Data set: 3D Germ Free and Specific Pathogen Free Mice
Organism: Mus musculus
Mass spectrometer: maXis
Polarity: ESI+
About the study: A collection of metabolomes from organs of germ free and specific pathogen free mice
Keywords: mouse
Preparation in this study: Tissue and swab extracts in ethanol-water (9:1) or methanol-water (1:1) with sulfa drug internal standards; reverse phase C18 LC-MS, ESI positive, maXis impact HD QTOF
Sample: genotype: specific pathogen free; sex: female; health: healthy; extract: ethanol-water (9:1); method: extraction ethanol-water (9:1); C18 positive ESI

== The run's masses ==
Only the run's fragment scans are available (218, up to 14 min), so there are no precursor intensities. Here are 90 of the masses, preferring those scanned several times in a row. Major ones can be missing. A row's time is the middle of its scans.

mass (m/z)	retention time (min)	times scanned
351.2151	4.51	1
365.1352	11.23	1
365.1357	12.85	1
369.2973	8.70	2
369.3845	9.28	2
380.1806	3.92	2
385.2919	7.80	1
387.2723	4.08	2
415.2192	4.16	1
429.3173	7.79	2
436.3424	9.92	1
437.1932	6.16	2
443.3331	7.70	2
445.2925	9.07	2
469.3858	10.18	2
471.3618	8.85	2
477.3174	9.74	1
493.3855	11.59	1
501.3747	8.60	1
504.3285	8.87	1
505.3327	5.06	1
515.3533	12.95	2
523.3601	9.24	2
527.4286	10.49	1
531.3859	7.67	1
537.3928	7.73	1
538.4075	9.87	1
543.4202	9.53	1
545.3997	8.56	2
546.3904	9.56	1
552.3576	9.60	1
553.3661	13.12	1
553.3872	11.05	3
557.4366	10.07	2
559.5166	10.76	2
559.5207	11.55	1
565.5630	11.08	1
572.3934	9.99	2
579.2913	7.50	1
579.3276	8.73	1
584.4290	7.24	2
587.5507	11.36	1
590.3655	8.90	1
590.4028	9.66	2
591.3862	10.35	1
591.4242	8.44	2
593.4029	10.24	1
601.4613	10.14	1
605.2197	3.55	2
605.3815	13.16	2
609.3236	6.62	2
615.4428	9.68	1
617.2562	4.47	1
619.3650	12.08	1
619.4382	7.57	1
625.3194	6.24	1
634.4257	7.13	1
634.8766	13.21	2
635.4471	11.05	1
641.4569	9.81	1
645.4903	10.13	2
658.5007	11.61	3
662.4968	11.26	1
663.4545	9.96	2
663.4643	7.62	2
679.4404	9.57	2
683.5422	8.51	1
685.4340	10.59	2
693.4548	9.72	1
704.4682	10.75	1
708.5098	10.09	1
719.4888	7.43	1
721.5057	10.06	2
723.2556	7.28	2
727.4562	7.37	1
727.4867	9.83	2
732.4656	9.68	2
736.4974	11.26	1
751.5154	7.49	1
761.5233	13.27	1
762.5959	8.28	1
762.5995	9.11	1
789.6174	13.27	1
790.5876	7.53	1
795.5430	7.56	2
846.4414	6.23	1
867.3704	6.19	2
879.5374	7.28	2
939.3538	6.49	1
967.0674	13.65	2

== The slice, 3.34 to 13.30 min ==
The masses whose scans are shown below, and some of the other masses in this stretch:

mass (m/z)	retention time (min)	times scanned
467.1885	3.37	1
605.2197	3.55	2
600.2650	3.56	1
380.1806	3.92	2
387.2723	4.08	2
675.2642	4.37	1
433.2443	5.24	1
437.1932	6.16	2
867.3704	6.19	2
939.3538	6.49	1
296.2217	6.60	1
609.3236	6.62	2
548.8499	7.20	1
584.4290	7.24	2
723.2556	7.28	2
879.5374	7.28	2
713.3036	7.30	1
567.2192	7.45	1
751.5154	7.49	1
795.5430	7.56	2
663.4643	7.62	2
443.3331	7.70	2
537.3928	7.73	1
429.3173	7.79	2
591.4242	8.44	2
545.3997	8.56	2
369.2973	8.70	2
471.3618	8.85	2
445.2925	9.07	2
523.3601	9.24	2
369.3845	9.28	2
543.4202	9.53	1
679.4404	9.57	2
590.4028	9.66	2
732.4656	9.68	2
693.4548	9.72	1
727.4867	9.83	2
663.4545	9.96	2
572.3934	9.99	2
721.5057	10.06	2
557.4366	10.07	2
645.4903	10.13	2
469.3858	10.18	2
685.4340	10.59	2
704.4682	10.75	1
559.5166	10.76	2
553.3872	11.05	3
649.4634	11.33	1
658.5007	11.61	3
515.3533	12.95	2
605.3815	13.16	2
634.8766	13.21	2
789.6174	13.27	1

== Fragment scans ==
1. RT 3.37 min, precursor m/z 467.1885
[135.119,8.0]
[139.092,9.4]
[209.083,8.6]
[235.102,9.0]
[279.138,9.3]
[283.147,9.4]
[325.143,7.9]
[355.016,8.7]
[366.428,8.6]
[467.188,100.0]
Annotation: Tentative composition C21H32NaO10+. A better scan would help confirm this.

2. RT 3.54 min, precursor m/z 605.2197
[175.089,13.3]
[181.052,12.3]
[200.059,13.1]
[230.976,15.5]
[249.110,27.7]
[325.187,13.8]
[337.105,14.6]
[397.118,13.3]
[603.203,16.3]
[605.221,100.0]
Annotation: Likely Lyoniresinol 9'-glucoside, COc1cc(C2c3c(cc(OC)c(O)c3OC)CC(CO)C2COC2OC(CO)C(O)C(O)C2O)cc(OC)c1O or a close isomer (C28H38O13, [M+Na]+). This ion alone may not settle the call.
Annotated peaks: m/z 249.110 C12H18NaO4+; m/z 325.187 C14H29O8+; m/z 337.105 C18H18NaO5+; m/z 605.221 C28H38NaO13+ (precursor)

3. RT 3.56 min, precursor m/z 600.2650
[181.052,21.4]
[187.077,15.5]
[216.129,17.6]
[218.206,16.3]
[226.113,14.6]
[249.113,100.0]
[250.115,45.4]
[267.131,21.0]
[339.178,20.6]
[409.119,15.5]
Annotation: Elutes with scan 2, and the two masses fit one molecule, C28H38O13, as [M+Na]+ there and [M+NH4]+ here. So this ion is probably C28H42NO13+.

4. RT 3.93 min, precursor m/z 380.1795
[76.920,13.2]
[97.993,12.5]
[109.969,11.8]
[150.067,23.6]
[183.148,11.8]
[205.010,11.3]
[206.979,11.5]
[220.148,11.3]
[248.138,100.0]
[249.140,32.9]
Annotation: Tentative composition C18H26N3O6+. A better scan would help confirm this.
Possible structures for C18H25N3O6 [M+H]+ (probability): CCCCCC(=O)Cc1cnc2ccn(C3OC(CO)C(O)C3O)c(=O)n12 (21%); other (79%)
Annotated peaks: m/z 183.148 C10H19N2O+ (C8H7NO5 lost); m/z 248.138 C13H18N3O2+ (C5H8O4 lost)

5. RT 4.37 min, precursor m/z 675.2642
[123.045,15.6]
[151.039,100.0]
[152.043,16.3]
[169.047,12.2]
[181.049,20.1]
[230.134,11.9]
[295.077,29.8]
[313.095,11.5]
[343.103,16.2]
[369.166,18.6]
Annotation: Tentative composition C34H43O14+. A better scan would help confirm this.
Annotated peaks: m/z 123.045 C7H7O2+; m/z 151.039 C8H7O3+; m/z 181.049 C9H9O4+; m/z 295.077 C21H11O2+; m/z 343.103 C15H19O9+

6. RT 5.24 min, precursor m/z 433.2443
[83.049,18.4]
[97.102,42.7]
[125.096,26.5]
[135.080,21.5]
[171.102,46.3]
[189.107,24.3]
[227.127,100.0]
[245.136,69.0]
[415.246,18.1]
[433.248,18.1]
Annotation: Tentative composition C21H37O9+.

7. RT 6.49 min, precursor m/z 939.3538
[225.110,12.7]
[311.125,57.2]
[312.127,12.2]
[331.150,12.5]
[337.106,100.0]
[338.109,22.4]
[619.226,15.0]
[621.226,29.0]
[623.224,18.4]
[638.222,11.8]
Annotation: No confident formula. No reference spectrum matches.

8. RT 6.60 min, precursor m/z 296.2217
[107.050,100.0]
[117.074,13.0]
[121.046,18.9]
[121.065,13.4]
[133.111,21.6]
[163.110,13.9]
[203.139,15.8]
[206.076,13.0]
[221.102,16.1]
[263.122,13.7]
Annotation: The ion is C17H30NO3+. Some main peaks are unassigned, so the spectrum may be mixed.

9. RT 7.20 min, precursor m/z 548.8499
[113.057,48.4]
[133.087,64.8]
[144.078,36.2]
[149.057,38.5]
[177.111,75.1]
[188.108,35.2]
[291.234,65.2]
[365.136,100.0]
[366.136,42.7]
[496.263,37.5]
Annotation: Small ions: 133.087 C6H13O3+. No confident formula. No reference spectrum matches.

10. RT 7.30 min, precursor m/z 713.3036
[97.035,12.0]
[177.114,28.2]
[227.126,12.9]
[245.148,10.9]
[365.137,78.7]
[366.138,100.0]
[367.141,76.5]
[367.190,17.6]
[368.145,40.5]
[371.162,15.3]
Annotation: No confident formula. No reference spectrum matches.

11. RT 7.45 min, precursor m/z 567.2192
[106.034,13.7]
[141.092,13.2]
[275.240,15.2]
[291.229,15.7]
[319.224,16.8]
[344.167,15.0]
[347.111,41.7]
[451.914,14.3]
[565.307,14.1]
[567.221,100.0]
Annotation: Tentative composition C29H36NaO10+. The call may need more than this one scan.

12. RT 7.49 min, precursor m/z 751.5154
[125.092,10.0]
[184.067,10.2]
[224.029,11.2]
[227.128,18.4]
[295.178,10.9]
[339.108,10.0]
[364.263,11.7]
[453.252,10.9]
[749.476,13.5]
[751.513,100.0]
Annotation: Tentative composition C37H76NaO13+. This ion alone may not settle the call.

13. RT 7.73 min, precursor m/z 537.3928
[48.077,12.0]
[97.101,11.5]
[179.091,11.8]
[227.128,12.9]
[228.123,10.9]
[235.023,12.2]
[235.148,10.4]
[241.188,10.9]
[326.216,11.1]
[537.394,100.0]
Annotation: Tentative composition C35H53O4+. A better scan would help confirm this.

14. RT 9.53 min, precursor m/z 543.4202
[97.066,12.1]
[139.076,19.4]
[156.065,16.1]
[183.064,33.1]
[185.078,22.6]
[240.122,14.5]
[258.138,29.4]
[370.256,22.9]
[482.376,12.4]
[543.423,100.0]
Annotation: No confident formula. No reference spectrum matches.

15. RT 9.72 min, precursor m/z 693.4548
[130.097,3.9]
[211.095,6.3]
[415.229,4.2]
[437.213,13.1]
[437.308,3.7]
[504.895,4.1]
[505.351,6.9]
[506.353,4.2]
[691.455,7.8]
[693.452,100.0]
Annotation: Small ions: 130.097 C5H12N3O+. No confident formula. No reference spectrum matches.

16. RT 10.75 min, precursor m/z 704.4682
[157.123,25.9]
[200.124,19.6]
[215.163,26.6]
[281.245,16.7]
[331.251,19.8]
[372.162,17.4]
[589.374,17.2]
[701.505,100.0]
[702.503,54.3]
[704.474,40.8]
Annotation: Small ions: 157.123 C9H17O2+. No confident formula. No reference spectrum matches.

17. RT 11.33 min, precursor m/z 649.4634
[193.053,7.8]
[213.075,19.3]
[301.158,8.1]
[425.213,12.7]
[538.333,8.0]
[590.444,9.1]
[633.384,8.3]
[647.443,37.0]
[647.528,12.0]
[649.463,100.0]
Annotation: No confident formula. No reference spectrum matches.

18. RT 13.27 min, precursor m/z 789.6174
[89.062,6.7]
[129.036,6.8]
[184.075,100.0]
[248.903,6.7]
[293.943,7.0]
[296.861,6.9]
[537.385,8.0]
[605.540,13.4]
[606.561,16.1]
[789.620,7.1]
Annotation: A weak lead: PC 36:1, C44H86NO8P, [M+H]+. What was isolated is the M+1 isotope of that ion.

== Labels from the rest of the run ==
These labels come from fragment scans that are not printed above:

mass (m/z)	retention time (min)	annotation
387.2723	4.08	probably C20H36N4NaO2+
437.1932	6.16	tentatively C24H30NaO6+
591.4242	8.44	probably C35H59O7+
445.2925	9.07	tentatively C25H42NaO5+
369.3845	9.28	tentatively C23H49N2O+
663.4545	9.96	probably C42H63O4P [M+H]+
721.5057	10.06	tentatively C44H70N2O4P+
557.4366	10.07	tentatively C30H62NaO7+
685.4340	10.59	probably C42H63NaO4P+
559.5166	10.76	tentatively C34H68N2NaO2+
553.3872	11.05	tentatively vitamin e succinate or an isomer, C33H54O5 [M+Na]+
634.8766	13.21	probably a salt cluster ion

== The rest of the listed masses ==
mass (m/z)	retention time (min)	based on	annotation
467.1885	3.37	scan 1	tentatively C21H32NaO10+
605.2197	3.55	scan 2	likely Lyoniresinol 9'-glucoside or an isomer, C28H38O13 [M+Na]+
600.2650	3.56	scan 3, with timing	probably [M+NH4]+ of the molecule that gives 605.2197 (likely Lyoniresinol 9'-glucoside or an isomer)
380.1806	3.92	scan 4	tentatively C18H26N3O6+
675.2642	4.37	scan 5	tentatively C34H43O14+
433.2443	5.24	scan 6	tentatively C21H37O9+
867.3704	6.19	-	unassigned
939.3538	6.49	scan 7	unassigned
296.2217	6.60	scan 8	probably C17H30NO3+ (the spectrum may be mixed)
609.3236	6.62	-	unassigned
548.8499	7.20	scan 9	unassigned
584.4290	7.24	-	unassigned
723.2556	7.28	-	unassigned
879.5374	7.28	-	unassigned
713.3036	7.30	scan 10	unassigned
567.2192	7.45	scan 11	tentatively C29H36NaO10+
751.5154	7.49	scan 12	tentatively C37H76NaO13+
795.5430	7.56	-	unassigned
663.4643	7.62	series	probably a PEG-type polymer or detergent, one of a series with steps of C2H4O
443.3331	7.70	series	probably a PEG-type polymer or detergent, one of a series with steps of C2H4O
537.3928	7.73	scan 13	tentatively C35H53O4+
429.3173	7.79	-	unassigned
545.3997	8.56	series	probably a PEG-type polymer or detergent, one of a series with steps of C2H4O
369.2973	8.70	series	probably a PEG-type polymer or detergent, one of a series with steps of C2H4O
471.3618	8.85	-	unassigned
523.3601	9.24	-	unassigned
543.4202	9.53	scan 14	unassigned
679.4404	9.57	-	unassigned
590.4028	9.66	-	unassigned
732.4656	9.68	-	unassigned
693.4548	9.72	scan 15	unassigned
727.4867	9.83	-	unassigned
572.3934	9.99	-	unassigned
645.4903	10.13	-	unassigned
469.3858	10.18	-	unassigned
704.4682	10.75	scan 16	unassigned
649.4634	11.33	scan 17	unassigned
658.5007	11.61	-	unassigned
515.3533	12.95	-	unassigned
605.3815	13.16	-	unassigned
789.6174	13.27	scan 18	perhaps an isotope peak of C44H87NO8P+

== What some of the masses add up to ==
- At 3.55 min, 2 masses probably come from one molecule, likely Lyoniresinol 9'-glucoside or an isomer (C28H38O13): 605.2197 [M+Na]+ and 600.2650 [M+NH4]+.